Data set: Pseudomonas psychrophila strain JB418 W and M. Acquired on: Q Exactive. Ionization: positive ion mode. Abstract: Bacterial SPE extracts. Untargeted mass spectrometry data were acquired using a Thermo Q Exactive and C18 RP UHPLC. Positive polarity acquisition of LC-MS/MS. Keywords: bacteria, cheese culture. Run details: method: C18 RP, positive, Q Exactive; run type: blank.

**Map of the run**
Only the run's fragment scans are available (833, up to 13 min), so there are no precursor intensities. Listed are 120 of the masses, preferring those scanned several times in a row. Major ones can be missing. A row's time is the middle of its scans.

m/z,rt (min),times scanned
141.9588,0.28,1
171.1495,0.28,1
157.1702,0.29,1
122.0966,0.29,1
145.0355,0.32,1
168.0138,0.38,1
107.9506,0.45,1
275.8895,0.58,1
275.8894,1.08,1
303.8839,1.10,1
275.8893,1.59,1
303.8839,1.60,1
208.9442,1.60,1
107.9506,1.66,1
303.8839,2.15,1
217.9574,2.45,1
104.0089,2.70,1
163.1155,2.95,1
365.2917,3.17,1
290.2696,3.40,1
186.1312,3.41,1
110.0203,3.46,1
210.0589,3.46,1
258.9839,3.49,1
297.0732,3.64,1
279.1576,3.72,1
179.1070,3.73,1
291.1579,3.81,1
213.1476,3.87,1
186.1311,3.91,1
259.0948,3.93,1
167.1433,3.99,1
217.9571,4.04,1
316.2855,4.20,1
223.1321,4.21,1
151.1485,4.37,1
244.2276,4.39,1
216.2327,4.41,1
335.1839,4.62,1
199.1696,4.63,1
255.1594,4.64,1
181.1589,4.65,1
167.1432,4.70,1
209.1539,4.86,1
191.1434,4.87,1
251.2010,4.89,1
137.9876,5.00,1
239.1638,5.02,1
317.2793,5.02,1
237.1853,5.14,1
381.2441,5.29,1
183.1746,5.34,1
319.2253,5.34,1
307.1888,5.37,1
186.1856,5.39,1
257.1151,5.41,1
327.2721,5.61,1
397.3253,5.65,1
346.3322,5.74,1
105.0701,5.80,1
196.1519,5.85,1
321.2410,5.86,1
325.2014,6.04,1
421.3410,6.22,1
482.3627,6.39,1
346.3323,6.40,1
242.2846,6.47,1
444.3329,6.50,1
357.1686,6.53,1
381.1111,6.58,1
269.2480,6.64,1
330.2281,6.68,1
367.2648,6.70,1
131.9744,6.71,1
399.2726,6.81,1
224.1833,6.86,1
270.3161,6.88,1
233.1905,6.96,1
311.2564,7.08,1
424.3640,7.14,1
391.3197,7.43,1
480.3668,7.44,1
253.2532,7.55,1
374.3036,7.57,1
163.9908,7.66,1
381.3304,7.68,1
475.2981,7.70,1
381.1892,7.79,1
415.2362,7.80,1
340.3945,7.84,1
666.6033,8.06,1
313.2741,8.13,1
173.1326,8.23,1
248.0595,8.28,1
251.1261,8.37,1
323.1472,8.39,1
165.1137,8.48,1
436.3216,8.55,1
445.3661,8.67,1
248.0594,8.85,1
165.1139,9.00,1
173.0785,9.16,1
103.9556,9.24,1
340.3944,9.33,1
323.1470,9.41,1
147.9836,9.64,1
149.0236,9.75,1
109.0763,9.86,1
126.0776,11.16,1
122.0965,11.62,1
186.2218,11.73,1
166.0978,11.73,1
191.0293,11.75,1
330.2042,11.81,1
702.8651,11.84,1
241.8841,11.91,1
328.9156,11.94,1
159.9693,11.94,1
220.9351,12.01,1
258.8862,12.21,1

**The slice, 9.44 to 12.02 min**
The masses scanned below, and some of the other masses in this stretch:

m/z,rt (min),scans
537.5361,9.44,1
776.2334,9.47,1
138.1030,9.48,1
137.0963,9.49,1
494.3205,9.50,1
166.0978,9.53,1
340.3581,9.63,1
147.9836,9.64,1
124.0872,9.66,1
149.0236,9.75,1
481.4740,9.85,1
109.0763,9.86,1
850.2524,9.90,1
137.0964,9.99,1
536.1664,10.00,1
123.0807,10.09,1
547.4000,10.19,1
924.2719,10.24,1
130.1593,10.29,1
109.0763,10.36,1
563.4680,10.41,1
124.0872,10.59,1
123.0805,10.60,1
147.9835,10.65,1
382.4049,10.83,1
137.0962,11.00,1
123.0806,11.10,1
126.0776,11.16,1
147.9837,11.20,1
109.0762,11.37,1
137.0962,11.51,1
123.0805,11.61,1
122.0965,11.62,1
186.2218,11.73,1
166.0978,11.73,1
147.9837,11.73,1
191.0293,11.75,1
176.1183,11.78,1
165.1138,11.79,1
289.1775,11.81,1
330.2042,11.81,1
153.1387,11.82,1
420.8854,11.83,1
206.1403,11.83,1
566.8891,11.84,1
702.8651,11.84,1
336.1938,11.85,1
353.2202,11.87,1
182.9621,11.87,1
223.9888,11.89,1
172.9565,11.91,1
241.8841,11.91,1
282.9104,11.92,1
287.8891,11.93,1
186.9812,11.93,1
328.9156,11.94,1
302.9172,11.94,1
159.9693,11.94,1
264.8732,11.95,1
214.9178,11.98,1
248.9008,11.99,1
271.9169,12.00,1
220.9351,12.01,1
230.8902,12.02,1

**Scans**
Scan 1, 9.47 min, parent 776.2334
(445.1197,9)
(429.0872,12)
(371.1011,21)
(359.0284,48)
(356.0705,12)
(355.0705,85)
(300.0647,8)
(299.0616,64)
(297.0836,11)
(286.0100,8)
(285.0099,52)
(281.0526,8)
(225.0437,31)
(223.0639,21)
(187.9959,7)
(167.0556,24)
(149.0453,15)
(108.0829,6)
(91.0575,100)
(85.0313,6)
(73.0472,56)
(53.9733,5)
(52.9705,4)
Likely siloxane background ion.

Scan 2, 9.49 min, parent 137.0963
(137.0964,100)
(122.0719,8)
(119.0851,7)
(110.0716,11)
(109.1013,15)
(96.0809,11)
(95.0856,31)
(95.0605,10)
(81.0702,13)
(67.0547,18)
The ion is C9H13O+.
Annotated peaks: 67.0547: C5H7+ (C4H6O lost); 81.0702: C6H9+ (C3H4O lost); 95.0856: C7H11+ (C2H2O lost); 109.1013: C8H13+ (CO lost); 119.0851: C9H11+ (H2O lost); 122.0719: C8H10O+•; 137.0964: precursor
Chance of each structure for C9H12O [M+H]+: 0.05 4-Ethyl-2-methylphenol, CCc1ccc(O)c(C)c1; 0.04 2-Ethyl-6-methylphenol, CCc1cccc(C)c1O; 0.04 Cc1ccc(C(C)O)cc1; 0.03 2-Ethyl-4-methylphenol, CCc1cc(C)ccc1O; 0.84 none of these

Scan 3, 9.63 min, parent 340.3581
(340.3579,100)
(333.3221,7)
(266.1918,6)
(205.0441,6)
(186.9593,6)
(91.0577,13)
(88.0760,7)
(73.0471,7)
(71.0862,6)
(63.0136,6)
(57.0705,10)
Tentative composition C22H46NO+. This spectrum alone may not be enough to confirm it.

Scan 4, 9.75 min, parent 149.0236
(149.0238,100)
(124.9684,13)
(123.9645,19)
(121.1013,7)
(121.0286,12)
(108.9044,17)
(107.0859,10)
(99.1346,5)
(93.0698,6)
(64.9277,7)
Likely inorganic or metal-containing ion.

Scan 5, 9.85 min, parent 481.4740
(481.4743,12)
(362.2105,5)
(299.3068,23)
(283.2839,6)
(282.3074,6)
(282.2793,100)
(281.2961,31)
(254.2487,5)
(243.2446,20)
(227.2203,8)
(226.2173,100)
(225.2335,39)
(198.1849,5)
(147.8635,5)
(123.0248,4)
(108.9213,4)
C30H61N2O2+; most likely C30H60N2O2 as [M+H]+. No structure assigned.
Annotated peaks: 198.1849: C12H24NO+; 225.2335: C14H29N2+; 226.2173: C14H28NO+; 254.2487: C16H32NO+; 281.2961: C18H37N2+; 282.2793: C18H36NO+; 299.3068: C18H39N2O+; 481.4743: precursor
Chance of each structure for C30H60N2O2 [M+H]+: 0.18 CCCCCCCCCCCCCCCC(=O)NCCNC(=O)CCCCCCCCCCC (in silico); 0.82 none of these

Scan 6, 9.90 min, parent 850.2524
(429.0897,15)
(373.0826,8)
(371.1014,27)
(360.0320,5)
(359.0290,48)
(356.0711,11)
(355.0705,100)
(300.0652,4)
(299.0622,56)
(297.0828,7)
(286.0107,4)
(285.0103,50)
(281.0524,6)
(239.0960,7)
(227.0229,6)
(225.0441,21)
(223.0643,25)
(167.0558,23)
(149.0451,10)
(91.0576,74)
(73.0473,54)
Likely siloxane background ion.

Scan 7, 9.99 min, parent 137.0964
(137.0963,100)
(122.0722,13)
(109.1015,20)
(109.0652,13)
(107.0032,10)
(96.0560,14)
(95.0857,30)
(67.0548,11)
The ion is C9H13O+.
Annotated peaks: 67.0548: C5H7+ (C4H6O lost); 95.0857: C7H11+ (C2H2O lost); 109.0652: C7H9O+ (C2H4 lost); 109.1015: C8H13+ (CO lost); 122.0722: C8H10O+•; 137.0963: precursor
Chance of each structure for C9H12O [M+H]+: 0.16 1-Phenyl-1-propanol, CCC(O)c1ccccc1; 0.84 none of these

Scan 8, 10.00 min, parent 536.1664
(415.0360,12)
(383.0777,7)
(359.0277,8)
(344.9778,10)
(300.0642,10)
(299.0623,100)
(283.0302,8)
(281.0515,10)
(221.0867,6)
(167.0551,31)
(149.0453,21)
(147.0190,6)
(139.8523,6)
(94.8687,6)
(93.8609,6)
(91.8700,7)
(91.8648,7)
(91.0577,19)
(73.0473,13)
Likely siloxane background ion.

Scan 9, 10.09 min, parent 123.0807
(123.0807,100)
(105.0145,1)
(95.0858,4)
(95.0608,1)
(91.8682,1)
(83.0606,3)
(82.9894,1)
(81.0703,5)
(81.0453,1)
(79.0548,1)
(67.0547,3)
C8H11O+; most likely C8H10O as [M+H]+. No structure assigned. Likely class: Phenols.
Annotated peaks: 67.0547: C5H7+ (C3H4O lost); 79.0548: C6H7+ (C2H4O lost); 81.0703: C6H9+ (C2H2O lost); 95.0858: C7H11+ (CO lost); 123.0807: precursor
Chance of each structure for C8H10O [M+H]+: 0.08 3,4-Xylenol, Cc1ccc(O)cc1C; 0.06 2,6-Xylenol, Cc1cccc(C)c1O; 0.05 4-Ethylphenol, CCc1ccc(O)cc1; 0.04 2,4-dimethylphenol, Cc1ccc(O)c(C)c1; 0.04 2,3-dimethylphenol, Cc1cccc(O)c1C; 0.73 none of these

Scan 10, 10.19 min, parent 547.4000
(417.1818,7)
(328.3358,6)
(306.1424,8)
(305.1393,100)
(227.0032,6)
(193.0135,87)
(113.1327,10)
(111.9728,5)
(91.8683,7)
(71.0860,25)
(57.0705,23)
C33H55O6+; most likely C33H54O6 as [M+H]+. No structure assigned. Likely class: Benzene and substituted derivatives.
Annotated peaks: 57.0705: C4H9+; 71.0860: C5H11+; 113.1327: C8H17+; 193.0135: C9H5O5+; 305.1393: C17H21O5+

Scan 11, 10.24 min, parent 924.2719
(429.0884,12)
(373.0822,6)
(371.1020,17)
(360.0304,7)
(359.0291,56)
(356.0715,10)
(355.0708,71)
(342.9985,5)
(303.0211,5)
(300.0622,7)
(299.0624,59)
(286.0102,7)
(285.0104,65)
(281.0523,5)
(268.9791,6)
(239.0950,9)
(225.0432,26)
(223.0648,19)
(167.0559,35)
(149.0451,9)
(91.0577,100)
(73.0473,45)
Likely siloxane background ion.

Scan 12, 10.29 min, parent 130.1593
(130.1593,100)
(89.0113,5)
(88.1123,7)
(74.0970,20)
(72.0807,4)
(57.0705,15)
The ion is C8H20N+. Likely class: Organonitrogen compounds.
Annotated peaks: 57.0705: C4H9+ (C4H11N lost); 72.0807: C4H10N+ (C4H10 lost); 74.0970: C4H12N+ (C4H8 lost); 88.1123: C5H14N+ (C3H6 lost); 130.1593: precursor

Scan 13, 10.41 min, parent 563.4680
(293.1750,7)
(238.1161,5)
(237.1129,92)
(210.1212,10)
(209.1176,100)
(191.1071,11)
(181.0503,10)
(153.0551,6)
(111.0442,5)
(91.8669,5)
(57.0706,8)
C35H63O5+; most likely C35H62O5 as [M+H]+. No structure assigned.
Annotated peaks: 57.0706: C4H9+; 111.0442: C6H7O2+; 153.0551: C8H9O3+; 181.0503: C9H9O4+; 191.1071: C12H15O2+; 209.1176: C12H17O3+; 237.1129: C13H17O4+; 293.1750: C17H25O4+

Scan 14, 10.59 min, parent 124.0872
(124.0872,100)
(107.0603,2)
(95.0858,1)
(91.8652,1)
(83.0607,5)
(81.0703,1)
The ion is C6H10N3+.
Annotated peaks: 83.0607: C4H7N2+ (C2H3N lost); 107.0603: C6H7N2+ (NH3 lost); 124.0872: precursor

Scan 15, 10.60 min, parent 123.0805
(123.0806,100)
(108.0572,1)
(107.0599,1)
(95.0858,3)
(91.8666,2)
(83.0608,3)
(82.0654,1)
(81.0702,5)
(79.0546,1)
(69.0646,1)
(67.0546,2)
C8H11O+; most likely C8H10O as [M+H]+. No structure assigned. Likely class: Phenols.
Annotated peaks: 67.0546: C5H7+ (C3H4O lost); 79.0546: C6H7+ (C2H4O lost); 81.0702: C6H9+ (C2H2O lost); 95.0858: C7H11+ (CO lost); 108.0572: C7H8O+•; 123.0806: precursor
Chance of each structure for C8H10O [M+H]+: 0.08 3,4-Xylenol, Cc1ccc(O)cc1C; 0.06 2,6-Xylenol, Cc1cccc(C)c1O; 0.05 4-Ethylphenol, CCc1ccc(O)cc1; 0.04 2,4-dimethylphenol, Cc1ccc(O)c(C)c1; 0.04 2,3-dimethylphenol, Cc1cccc(O)c1C; 0.73 none of these

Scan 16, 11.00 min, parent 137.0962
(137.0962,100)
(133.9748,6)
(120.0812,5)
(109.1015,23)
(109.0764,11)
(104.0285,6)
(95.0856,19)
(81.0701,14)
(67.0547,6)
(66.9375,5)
Neutral losses: CO to 109.1015, C2H2O to 95.0856. Ranked ion formulas (unconfirmed): C9H13O+ 0.57. Assuming C9H13O+: assigned ions: 109.1015 C8H13+, 95.0856 C7H11+, 81.0701 C6H9+, 67.0547 C5H7+.

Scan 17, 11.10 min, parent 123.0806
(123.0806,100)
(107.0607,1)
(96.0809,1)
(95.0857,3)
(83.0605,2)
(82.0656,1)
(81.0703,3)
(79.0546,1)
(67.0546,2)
C8H11O+; most likely C8H10O as [M+H]+. No structure assigned. Likely class: Phenols.
Annotated peaks: 67.0546: C5H7+ (C3H4O lost); 79.0546: C6H7+ (C2H4O lost); 81.0703: C6H9+ (C2H2O lost); 95.0857: C7H11+ (CO lost); 123.0806: precursor
Chance of each structure for C8H10O [M+H]+: 0.08 3,4-Xylenol, Cc1ccc(O)cc1C; 0.06 2,6-Xylenol, Cc1cccc(C)c1O; 0.05 4-Ethylphenol, CCc1ccc(O)cc1; 0.04 2,4-dimethylphenol, Cc1ccc(O)c(C)c1; 0.04 2,3-dimethylphenol, Cc1cccc(O)c1C; 0.73 none of these

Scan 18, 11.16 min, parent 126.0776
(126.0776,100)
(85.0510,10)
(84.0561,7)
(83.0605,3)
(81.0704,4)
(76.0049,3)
The ion is C4H8N5+. Likely class: Triazines.
Annotated peaks: 84.0561: C3H6N3+ (CH2N2 lost); 126.0776: precursor

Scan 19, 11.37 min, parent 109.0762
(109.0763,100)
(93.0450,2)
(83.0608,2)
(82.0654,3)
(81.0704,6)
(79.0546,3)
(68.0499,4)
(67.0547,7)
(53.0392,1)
The ion is C6H9N2+.
Annotated peaks: 53.0392: C4H5+ (C2H4N2 lost); 67.0547: C5H7+ (CH2N2 lost); 68.0499: C4H6N+ (C2H3N lost); 82.0654: C5H8N+ (HCN lost); 83.0608: C4H7N2+ (C2H2 lost); 93.0450: C5H5N2+ (CH4 lost); 109.0763: precursor

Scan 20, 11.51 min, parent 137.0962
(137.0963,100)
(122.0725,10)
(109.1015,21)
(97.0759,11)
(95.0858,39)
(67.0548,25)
The ion is C9H13O+.
Annotated peaks: 67.0548: C5H7+ (C4H6O lost); 95.0858: C7H11+ (C2H2O lost); 109.1015: C8H13+ (CO lost); 122.0725: C8H10O+•; 137.0963: precursor
Chance of each structure for C9H12O [M+H]+: 0.27 Mesitol, Cc1cc(C)c(O)c(C)c1; 0.07 2,3,6-Trimethylphenol, Cc1ccc(C)c(O)c1C; 0.04 3,4,5-trimethylphenol, Cc1cc(O)cc(C)c1C; 0.62 none of these

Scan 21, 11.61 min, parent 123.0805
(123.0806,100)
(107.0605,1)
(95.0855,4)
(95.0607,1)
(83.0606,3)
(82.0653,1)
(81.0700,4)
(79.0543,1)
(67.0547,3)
C8H11O+; most likely C8H10O as [M+H]+. No structure assigned. Likely class: Phenols.
Annotated peaks: 67.0547: C5H7+ (C3H4O lost); 79.0543: C6H7+ (C2H4O lost); 81.0700: C6H9+ (C2H2O lost); 95.0855: C7H11+ (CO lost); 123.0806: precursor
Chance of each structure for C8H10O [M+H]+: 0.08 3,4-Xylenol, Cc1ccc(O)cc1C; 0.06 2,6-Xylenol, Cc1cccc(C)c1O; 0.05 4-Ethylphenol, CCc1ccc(O)cc1; 0.04 2,4-dimethylphenol, Cc1ccc(O)c(C)c1; 0.04 2,3-dimethylphenol, Cc1cccc(O)c1C; 0.73 none of these

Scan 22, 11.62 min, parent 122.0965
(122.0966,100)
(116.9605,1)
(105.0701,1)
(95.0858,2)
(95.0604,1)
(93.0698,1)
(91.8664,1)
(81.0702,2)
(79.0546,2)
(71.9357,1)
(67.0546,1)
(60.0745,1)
The ion is C8H12N+.
Annotated peaks: 67.0546: C5H7+ (C3H5N lost); 79.0546: C6H7+ (C2H5N lost); 81.0702: C6H9+ (C2H3N lost); 93.0698: C7H9+ (CH3N lost); 95.0858: C7H11+ (HCN lost); 105.0701: C8H9+ (NH3 lost); 122.0966: precursor

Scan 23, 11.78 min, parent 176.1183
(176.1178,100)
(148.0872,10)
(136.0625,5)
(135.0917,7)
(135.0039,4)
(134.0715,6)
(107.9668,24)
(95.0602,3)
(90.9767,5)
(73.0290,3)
Neutral losses: C2H4 to 148.0872, C3H6 to 134.0715. By mass alone: 148.0872 C8H10N3+, 135.0917 C8H11N2+, 134.0715 C7H8N3+, 95.0602 C5H7N2+.

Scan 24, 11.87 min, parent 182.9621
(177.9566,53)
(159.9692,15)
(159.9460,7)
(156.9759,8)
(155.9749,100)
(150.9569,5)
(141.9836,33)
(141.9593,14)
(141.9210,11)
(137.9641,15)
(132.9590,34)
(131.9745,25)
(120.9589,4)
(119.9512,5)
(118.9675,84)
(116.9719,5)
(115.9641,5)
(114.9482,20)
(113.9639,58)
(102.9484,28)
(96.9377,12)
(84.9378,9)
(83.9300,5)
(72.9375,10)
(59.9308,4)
Likely inorganic or metal-containing ion.

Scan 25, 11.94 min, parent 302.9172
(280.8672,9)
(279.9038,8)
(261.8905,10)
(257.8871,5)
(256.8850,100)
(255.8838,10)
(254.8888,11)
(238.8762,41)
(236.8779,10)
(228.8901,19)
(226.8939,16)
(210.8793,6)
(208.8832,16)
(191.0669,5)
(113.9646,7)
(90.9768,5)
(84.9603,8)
Likely inorganic or metal-containing ion.

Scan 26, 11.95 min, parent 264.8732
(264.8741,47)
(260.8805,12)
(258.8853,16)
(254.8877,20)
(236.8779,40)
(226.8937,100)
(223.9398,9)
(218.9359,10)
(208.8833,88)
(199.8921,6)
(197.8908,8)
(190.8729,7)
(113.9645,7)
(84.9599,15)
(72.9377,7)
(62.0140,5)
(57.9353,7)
Likely inorganic or metal-containing ion.

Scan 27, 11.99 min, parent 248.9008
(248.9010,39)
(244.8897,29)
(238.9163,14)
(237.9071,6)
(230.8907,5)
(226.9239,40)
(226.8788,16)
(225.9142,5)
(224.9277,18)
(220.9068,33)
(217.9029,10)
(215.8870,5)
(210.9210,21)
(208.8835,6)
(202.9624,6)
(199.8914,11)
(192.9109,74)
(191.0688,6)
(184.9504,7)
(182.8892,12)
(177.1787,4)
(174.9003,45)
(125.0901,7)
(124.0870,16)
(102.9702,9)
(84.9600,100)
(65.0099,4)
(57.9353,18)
Likely inorganic or metal-containing ion.

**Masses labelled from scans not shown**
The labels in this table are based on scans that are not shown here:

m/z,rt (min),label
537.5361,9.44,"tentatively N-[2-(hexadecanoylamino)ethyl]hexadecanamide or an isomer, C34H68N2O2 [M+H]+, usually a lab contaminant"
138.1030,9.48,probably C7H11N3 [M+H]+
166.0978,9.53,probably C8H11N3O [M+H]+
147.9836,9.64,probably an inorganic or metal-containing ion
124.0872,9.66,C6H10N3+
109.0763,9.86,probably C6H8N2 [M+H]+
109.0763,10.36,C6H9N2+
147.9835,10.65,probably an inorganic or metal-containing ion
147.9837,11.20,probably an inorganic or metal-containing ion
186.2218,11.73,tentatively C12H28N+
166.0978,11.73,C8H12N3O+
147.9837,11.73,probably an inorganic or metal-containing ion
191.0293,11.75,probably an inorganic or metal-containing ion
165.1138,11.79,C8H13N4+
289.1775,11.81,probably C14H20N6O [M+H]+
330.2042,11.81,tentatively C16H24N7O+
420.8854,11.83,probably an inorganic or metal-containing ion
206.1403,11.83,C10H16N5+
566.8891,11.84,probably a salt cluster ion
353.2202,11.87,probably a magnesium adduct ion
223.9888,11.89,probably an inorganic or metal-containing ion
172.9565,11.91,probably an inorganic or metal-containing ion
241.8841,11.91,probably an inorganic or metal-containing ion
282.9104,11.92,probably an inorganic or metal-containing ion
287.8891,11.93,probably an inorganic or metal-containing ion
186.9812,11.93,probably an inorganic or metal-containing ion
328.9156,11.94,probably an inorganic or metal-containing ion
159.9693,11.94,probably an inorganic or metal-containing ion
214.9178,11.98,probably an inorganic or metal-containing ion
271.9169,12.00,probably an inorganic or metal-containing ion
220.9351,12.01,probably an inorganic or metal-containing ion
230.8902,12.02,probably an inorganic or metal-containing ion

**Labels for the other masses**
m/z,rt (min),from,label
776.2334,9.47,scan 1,probably a siloxane background ion
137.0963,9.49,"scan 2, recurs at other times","C9H13O+ (perhaps background, or a peak's tail)"
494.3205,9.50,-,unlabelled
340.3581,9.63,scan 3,tentatively C22H46NO+
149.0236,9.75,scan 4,probably an inorganic or metal-containing ion
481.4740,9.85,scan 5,probably C30H60N2O2 [M+H]+
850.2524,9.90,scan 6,probably a siloxane background ion
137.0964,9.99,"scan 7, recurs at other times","C9H13O+ (perhaps background, or a peak's tail)"
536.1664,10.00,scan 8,probably a siloxane background ion
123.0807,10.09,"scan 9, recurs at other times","probably C8H10O [M+H]+ (perhaps background, or a peak's tail)"
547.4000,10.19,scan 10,probably C33H54O6 [M+H]+
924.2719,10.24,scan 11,probably a siloxane background ion
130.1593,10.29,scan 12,C8H20N+
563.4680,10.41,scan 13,probably C35H62O5 [M+H]+
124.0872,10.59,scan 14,C6H10N3+
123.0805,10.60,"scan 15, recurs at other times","probably C8H10O [M+H]+ (perhaps background, or a peak's tail)"
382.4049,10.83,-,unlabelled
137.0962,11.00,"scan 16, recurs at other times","unlabelled (perhaps background, or a peak's tail)"
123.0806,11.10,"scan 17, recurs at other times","probably C8H10O [M+H]+ (perhaps background, or a peak's tail)"
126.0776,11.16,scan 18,C4H8N5+
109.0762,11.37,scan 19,C6H9N2+
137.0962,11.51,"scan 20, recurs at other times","C9H13O+ (perhaps background, or a peak's tail)"
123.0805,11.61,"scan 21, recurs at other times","probably C8H10O [M+H]+ (perhaps background, or a peak's tail)"
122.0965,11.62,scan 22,C8H12N+
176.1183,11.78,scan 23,unlabelled
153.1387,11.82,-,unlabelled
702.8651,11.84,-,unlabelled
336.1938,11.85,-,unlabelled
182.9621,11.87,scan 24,probably an inorganic or metal-containing ion
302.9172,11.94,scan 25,probably an inorganic or metal-containing ion
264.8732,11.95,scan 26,probably an inorganic or metal-containing ion
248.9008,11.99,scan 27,probably an inorganic or metal-containing ion